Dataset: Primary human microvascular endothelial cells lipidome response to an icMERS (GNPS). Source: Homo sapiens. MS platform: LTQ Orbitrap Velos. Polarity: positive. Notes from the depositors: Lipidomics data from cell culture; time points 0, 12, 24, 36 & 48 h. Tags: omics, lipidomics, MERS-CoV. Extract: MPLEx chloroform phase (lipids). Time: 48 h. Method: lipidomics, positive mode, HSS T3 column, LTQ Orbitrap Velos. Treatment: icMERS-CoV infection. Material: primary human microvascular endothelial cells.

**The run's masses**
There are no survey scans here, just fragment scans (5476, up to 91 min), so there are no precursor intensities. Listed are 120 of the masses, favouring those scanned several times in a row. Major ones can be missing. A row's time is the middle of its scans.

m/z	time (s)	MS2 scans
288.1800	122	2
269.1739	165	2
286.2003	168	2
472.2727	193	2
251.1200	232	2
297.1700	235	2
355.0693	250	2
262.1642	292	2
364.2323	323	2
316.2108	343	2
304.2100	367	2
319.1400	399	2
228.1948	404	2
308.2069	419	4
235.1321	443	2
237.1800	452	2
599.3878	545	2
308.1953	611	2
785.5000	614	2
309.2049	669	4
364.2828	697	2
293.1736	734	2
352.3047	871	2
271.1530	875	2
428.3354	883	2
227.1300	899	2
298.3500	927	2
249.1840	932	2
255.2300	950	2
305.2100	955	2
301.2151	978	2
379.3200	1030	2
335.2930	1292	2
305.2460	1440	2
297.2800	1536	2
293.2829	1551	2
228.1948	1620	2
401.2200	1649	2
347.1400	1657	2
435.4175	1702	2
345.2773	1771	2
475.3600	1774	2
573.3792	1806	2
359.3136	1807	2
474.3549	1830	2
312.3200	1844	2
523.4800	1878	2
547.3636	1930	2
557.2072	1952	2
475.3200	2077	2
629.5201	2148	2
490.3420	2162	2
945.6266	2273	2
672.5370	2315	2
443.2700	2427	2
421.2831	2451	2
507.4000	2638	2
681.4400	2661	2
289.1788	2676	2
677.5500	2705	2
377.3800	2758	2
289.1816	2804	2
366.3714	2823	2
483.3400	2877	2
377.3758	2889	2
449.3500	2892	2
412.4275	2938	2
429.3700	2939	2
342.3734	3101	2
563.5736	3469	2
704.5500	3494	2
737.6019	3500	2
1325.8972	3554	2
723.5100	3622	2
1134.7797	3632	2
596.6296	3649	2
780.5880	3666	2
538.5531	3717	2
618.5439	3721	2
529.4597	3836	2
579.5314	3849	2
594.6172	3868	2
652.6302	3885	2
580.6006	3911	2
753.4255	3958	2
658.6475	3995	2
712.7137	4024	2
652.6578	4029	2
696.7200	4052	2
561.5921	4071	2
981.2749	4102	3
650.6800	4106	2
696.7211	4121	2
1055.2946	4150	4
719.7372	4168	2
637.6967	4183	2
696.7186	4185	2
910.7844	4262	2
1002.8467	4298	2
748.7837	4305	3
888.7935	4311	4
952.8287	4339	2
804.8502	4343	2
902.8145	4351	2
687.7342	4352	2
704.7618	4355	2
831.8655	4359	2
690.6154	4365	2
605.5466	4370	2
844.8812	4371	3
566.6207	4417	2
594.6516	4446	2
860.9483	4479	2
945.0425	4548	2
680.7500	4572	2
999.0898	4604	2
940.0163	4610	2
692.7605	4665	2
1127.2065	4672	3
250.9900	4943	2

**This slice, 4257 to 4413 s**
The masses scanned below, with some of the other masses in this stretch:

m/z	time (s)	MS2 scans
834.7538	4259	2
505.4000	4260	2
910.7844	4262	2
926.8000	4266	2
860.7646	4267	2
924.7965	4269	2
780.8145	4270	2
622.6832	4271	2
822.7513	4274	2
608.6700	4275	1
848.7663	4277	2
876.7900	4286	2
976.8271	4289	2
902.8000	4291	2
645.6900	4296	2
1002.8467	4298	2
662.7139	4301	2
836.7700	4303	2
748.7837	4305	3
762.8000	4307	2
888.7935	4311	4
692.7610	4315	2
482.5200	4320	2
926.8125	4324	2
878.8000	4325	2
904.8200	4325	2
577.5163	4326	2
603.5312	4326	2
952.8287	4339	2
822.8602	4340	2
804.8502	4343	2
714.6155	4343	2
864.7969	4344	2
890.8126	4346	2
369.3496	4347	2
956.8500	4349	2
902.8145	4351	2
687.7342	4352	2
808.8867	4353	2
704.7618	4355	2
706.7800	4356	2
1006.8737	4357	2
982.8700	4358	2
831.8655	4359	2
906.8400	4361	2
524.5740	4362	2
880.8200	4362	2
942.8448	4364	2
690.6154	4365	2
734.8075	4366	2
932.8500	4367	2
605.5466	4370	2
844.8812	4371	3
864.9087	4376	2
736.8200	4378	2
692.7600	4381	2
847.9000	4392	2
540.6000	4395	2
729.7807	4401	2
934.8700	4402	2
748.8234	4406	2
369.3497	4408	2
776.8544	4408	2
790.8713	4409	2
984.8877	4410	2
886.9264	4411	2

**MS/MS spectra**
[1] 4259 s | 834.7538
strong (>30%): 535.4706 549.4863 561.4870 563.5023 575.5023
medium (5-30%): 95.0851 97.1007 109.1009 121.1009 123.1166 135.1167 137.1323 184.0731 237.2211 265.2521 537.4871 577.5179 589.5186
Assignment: [M+NH4]+ of TG 49:2, C52H96O6 (rule-based lipid annotation). Only the total of carbons and double bonds is known.
Assigned peaks: 95.0851 C7H11+ | 97.1007 C7H13+ | 109.1009 C8H13+ | 121.1009 C9H13+ | 123.1166 C9H15+ | 135.1167 C10H15+ | 137.1323 C10H17+ | 237.2211 C16H29O+ | 265.2521 C18H33O+ | 535.4706 C34H63O4+ | 537.4871 C34H65O4+ | 549.4863 C35H65O4+ | 561.4870 C36H65O4+ | 563.5023 C36H67O4+ | 575.5023 C37H67O4+ | 577.5179 C37H69O4+ | 589.5186 C38H69O4+

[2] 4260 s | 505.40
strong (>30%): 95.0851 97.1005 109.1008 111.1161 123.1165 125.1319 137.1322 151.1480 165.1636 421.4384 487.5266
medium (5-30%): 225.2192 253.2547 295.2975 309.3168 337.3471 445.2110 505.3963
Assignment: Low-mass fragments fit 165.1636 C12H21+, 151.1480 C11H19+, 137.1322 C10H17+, 125.1319 C9H17+, 123.1165 C9H15+, 111.1161 C8H15+, 109.1008 C8H13+, 97.1005 C7H13+, 95.0851 C7H11+. Formula: undetermined. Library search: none.

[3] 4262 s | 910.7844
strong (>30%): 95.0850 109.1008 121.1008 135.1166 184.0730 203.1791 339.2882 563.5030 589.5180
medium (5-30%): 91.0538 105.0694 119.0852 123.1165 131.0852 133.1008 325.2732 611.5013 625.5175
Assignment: [M+NH4]+ of TG 55:6, C58H100O6 (rule-based lipid annotation).
Assigned peaks: 91.0538 C7H7+ | 95.0850 C7H11+ | 105.0694 C8H9+ | 109.1008 C8H13+ | 119.0852 C9H11+ | 121.1008 C9H13+ | 123.1165 C9H15+ | 131.0852 C10H11+ | 133.1008 C10H13+ | 135.1166 C10H15+ | 203.1791 C15H23+ | 325.2732 C20H37O3+ | 339.2882 C21H39O3+ | 563.5030 C36H67O4+ | 589.5180 C38H69O4+ | 611.5013 C40H67O4+ | 625.5175 C41H69O4+

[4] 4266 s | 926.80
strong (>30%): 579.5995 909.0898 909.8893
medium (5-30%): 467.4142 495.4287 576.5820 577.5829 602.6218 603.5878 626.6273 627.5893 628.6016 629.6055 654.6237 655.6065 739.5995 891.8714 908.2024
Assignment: Best ion formula, uncertain: C59H106NO6+. What was isolated is the M+2 isotope of that ion.

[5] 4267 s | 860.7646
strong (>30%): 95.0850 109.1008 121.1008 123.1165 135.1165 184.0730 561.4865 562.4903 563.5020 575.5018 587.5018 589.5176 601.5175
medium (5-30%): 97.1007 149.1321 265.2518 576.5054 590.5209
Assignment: Lipid: TG 51:3 (C54H98O6, [M+NH4]+).
Assigned peaks: 95.0850 C7H11+ | 97.1007 C7H13+ | 109.1008 C8H13+ | 121.1008 C9H13+ | 123.1165 C9H15+ | 135.1165 C10H15+ | 149.1321 C11H17+ | 265.2518 C18H33O+ | 561.4865 C36H65O4+ | 563.5020 C36H67O4+ | 575.5018 C37H67O4+ | 587.5018 C38H67O4+ | 589.5176 C38H69O4+ | 601.5175 C39H69O4+

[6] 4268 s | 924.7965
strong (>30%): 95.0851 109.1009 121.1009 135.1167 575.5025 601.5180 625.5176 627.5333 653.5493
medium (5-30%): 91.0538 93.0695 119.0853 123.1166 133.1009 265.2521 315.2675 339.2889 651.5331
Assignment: [M+NH4]+ of TG 56:6, C59H102O6 (rule-based lipid annotation). Sum composition; the individual chains are not resolved.
Assigned peaks: 91.0538 C7H7+ | 93.0695 C7H9+ | 95.0851 C7H11+ | 109.1009 C8H13+ | 119.0853 C9H11+ | 121.1009 C9H13+ | 123.1166 C9H15+ | 133.1009 C10H13+ | 135.1167 C10H15+ | 265.2521 C18H33O+ | 315.2675 C22H35O+ | 339.2889 C21H39O3+ | 575.5025 C37H67O4+ | 601.5180 C39H69O4+ | 625.5176 C41H69O4+ | 627.5333 C41H71O4+ | 651.5331 C43H71O4+ | 653.5493 C43H73O4+

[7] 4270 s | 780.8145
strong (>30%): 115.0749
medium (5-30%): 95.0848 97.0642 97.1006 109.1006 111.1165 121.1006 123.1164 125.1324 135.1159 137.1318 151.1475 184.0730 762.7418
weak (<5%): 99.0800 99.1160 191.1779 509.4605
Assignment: Low-mass fragments fit 151.1475 C11H19+, 137.1318 C10H17+, 135.1159 C10H15+, 125.1324 C9H17+, 123.1164 C9H15+, 121.1006 C9H13+, 111.1165 C8H15+, 109.1006 C8H13+, 97.1006 C7H13+, 95.0848 C7H11+. Formula: undetermined. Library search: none.

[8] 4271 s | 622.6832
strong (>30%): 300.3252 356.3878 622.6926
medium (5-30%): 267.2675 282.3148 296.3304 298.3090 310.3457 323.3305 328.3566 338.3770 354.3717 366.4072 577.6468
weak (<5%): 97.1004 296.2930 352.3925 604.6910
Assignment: Formula: undetermined. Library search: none.

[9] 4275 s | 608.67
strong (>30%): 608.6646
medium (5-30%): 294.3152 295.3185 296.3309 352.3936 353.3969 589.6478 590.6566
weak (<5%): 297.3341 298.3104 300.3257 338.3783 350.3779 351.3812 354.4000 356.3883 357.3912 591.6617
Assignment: Formula: undetermined. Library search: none.

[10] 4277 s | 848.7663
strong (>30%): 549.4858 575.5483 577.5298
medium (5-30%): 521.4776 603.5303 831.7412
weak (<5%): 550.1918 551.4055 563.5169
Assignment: Level 3: TG 50:2 | C53H98O6 | [M+NH4]+.
Assigned peaks: 549.4858 C35H65O4+ | 603.5303 C39H71O4+ | 831.7412 C53H99O6+ loss of NH3

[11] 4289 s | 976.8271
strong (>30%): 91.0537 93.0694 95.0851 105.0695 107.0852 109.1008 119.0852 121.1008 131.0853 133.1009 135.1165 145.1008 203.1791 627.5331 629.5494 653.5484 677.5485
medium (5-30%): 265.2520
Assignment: [M+NH4]+ of TG 60:8, C63H106O6 (rule-based lipid annotation).
Assigned peaks: 91.0537 C7H7+ | 93.0694 C7H9+ | 95.0851 C7H11+ | 105.0695 C8H9+ | 107.0852 C8H11+ | 109.1008 C8H13+ | 119.0852 C9H11+ | 121.1008 C9H13+ | 131.0853 C10H11+ | 133.1009 C10H13+ | 135.1165 C10H15+ | 145.1008 C11H13+ | 203.1791 C15H23+ | 265.2520 C18H33O+ | 627.5331 C41H71O4+ | 629.5494 C41H73O4+ | 653.5484 C43H73O4+ | 677.5485 C45H73O4+

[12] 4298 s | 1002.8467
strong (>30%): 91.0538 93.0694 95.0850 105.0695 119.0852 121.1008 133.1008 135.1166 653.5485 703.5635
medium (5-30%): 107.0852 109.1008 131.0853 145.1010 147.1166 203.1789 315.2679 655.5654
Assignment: Lipid: TG 62:9 (C65H108O6, [M+NH4]+).
Assigned peaks: 91.0538 C7H7+ | 93.0694 C7H9+ | 95.0850 C7H11+ | 105.0695 C8H9+ | 107.0852 C8H11+ | 109.1008 C8H13+ | 119.0852 C9H11+ | 121.1008 C9H13+ | 131.0853 C10H11+ | 133.1008 C10H13+ | 135.1166 C10H15+ | 145.1010 C11H13+ | 147.1166 C11H15+ | 203.1789 C15H23+ | 315.2679 C22H35O+ | 653.5485 C43H73O4+ | 655.5654 C43H75O4+ | 703.5635 C47H75O4+

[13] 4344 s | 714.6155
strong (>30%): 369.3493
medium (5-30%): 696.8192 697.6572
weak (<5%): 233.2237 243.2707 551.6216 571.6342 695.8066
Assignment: CE 22:6, C49H76O2, [M+NH4]+; cholesteryl ester by its class-specific fragments.
Assigned peaks: 369.3493 C27H45+

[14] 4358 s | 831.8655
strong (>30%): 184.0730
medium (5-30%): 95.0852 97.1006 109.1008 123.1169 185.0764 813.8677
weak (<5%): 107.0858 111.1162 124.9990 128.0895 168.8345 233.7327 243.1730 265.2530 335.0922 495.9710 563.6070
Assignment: Low-mass fragments fit 123.1169 C9H15+, 109.1008 C8H13+, 97.1006 C7H13+, 95.0852 C7H11+. Formula: undetermined. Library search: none.

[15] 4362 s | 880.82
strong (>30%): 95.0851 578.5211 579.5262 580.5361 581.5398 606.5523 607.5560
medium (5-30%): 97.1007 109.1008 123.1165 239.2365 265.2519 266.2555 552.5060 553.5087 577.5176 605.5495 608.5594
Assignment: Low-mass fragments fit 123.1165 C9H15+, 109.1008 C8H13+, 97.1007 C7H13+, 95.0851 C7H11+. Formula: undetermined. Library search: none.

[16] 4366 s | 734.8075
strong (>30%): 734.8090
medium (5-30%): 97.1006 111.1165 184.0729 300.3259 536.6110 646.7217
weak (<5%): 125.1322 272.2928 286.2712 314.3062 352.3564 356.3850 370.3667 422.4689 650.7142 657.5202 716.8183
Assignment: Low-mass fragments fit 125.1322 C9H17+, 111.1165 C8H15+, 97.1006 C7H13+. Formula: undetermined. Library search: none.

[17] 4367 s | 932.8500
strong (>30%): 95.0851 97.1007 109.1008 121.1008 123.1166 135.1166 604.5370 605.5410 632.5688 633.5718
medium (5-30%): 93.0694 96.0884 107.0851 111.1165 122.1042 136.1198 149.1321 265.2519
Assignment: Best ion formula, uncertain: C59H112NO6+.

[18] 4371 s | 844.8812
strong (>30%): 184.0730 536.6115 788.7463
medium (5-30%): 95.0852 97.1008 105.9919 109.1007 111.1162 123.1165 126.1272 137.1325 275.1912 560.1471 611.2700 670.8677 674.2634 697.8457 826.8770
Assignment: Low-mass fragments fit 137.1325 C10H17+, 126.1272 C8H16N+, 123.1165 C9H15+, 111.1162 C8H15+, 109.1007 C8H13+, 97.1008 C7H13+, 95.0852 C7H11+. Formula: undetermined. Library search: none.

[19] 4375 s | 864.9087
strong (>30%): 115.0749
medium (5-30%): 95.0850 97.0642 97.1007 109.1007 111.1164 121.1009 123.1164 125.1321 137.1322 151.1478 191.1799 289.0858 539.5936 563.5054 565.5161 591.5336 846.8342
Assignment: Low-mass fragments fit 151.1478 C11H19+, 137.1322 C10H17+, 125.1321 C9H17+, 123.1164 C9H15+, 121.1009 C9H13+, 111.1164 C8H15+, 109.1007 C8H13+, 97.1007 C7H13+, 95.0850 C7H11+. Formula: undetermined. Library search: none.

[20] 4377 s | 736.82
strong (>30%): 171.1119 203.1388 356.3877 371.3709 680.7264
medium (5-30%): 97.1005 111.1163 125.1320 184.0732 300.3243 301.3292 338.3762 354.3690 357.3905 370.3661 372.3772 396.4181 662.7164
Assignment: Low-mass fragments fit 125.1320 C9H17+, 111.1163 C8H15+, 97.1005 C7H13+. Formula: undetermined. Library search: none.

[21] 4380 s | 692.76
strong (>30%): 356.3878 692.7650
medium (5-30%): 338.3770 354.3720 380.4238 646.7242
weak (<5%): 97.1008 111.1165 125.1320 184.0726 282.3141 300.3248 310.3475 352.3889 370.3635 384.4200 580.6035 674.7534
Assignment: Reads as inorganic or metal-containing ion. A better scan would help confirm this. Estimated probability 0.76.

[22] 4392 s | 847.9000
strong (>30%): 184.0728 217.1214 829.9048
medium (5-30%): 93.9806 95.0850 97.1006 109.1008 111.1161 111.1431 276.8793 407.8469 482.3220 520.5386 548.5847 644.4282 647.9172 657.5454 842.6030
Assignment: Low-mass fragments fit 111.1161 C8H15+, 109.1008 C8H13+, 97.1006 C7H13+, 95.0850 C7H11+. Formula: undetermined. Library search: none.

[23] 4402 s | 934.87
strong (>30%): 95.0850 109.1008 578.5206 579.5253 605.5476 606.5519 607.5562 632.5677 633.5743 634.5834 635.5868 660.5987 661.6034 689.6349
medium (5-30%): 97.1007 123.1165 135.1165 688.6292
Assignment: Low-mass fragments fit 135.1165 C10H15+, 123.1165 C9H15+, 109.1008 C8H13+, 97.1007 C7H13+, 95.0850 C7H11+. Formula: undetermined. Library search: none.

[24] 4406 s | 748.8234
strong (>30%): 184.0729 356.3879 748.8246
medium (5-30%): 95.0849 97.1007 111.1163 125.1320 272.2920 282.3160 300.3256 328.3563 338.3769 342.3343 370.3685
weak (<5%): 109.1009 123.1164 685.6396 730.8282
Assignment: Low-mass fragments fit 125.1320 C9H17+, 111.1163 C8H15+, 97.1007 C7H13+, 95.0849 C7H11+. Formula: undetermined. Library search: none.

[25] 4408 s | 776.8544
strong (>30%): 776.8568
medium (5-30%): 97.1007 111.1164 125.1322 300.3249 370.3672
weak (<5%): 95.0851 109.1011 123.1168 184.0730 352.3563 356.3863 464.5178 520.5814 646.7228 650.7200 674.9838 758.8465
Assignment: Low-mass fragments fit 125.1322 C9H17+, 123.1168 C9H15+, 111.1164 C8H15+, 109.1011 C8H13+, 97.1007 C7H13+, 95.0851 C7H11+. Formula: undetermined. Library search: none.

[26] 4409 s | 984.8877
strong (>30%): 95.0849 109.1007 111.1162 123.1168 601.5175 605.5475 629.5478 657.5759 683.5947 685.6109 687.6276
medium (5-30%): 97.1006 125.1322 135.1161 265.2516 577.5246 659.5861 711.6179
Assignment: Formula only (level 4): ion C63H118NO6+; adduct uncertain.
Assigned peaks: 95.0849 C7H11+ | 97.1006 C7H13+ | 109.1007 C8H13+ | 111.1162 C8H15+ | 123.1168 C9H15+ | 125.1322 C9H17+ | 135.1161 C10H15+ | 265.2516 C18H33O+ | 601.5175 C39H69O4+ | 605.5475 C39H73O4+ | 629.5478 C41H73O4+ | 657.5759 C43H77O4+ | 659.5861 C42H77NO4+• | 683.5947 C45H79O4+ | 685.6109 C45H81O4+ | 687.6276 C45H83O4+ | 711.6179 C46H81NO4+•

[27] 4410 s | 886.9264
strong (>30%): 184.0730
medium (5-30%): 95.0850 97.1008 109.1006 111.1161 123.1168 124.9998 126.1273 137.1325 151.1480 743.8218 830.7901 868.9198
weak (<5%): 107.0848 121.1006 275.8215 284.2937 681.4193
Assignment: Low-mass fragments fit 151.1480 C11H19+, 137.1325 C10H17+, 126.1273 C8H16N+, 123.1168 C9H15+, 111.1161 C8H15+, 109.1006 C8H13+, 97.1008 C7H13+, 95.0850 C7H11+. Formula: undetermined. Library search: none.

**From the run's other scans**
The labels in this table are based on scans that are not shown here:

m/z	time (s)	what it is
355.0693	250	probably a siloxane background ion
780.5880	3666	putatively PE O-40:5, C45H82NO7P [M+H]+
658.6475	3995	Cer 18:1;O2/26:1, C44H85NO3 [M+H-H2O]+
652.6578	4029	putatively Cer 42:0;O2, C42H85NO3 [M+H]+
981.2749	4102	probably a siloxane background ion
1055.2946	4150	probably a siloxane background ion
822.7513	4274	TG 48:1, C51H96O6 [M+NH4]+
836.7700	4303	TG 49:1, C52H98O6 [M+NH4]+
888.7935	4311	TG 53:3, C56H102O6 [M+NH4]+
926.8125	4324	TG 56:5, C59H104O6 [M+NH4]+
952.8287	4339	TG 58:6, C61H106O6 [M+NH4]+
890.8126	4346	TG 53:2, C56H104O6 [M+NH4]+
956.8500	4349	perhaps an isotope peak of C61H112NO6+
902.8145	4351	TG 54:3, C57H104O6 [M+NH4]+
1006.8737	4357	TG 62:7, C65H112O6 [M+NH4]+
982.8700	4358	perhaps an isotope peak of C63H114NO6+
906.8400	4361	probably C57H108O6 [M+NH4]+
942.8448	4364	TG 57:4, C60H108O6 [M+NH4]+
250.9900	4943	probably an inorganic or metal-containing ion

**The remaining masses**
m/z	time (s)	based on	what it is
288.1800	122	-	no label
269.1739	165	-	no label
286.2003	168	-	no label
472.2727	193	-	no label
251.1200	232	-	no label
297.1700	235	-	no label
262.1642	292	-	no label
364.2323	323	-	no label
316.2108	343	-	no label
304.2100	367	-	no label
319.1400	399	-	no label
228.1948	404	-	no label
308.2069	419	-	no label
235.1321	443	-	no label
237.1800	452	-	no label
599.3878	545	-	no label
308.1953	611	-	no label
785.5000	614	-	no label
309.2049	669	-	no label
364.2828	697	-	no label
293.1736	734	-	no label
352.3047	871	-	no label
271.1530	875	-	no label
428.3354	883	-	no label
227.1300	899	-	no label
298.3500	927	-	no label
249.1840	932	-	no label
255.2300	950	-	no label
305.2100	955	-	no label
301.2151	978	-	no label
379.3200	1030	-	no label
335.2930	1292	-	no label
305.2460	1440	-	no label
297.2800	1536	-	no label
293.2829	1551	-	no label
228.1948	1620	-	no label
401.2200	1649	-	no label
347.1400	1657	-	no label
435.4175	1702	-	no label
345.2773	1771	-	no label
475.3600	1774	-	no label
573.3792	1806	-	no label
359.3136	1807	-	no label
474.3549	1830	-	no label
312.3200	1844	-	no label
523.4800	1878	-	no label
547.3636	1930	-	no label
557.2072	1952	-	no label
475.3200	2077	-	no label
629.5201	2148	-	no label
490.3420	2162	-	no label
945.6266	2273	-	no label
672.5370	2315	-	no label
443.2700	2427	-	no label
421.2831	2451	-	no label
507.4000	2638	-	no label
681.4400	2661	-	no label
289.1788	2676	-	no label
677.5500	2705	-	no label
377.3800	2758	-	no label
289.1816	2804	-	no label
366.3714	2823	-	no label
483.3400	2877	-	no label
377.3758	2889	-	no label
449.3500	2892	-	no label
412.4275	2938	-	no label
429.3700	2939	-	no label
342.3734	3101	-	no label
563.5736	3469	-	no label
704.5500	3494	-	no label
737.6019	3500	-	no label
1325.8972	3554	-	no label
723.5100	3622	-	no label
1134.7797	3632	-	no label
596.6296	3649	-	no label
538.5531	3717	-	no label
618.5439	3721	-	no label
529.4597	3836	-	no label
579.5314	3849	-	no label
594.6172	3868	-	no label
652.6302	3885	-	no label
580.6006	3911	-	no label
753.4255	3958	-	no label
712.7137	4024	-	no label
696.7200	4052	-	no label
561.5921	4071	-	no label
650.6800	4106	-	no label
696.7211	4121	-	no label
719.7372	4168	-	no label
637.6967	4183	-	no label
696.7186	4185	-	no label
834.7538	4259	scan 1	TG 49:2, C52H96O6 [M+NH4]+
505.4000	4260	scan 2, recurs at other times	no label (perhaps background, or a peak's tail)
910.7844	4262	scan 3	TG 55:6, C58H100O6 [M+NH4]+
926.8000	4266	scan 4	perhaps an isotope peak of C59H106NO6+
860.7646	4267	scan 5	TG 51:3, C54H98O6 [M+NH4]+
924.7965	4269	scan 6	TG 56:6, C59H102O6 [M+NH4]+
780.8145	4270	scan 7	no label
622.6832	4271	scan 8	no label
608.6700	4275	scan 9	no label
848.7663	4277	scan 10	TG 50:2, C53H98O6 [M+NH4]+
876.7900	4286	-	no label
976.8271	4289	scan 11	TG 60:8, C63H106O6 [M+NH4]+
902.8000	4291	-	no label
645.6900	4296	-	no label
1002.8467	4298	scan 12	TG 62:9, C65H108O6 [M+NH4]+
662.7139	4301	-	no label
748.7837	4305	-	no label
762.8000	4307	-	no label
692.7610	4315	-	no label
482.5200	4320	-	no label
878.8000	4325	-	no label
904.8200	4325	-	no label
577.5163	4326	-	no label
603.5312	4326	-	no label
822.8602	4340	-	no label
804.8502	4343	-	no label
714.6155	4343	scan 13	CE 22:6, C49H76O2 [M+NH4]+
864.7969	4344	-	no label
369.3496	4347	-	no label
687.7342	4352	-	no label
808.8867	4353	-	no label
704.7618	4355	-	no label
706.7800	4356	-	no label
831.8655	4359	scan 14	no label
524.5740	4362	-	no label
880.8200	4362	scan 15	no label
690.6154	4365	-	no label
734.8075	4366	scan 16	no label
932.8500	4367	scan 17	perhaps an isotope peak of C59H112NO6+
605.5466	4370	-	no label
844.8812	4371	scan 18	no label
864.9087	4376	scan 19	no label
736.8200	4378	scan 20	no label
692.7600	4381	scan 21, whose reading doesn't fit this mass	no label
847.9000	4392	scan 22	no label
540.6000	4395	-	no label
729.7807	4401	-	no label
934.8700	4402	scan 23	no label
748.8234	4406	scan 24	no label
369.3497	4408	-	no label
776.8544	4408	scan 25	no label
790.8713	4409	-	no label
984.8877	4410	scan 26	C63H118NO6+
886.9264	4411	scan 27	no label
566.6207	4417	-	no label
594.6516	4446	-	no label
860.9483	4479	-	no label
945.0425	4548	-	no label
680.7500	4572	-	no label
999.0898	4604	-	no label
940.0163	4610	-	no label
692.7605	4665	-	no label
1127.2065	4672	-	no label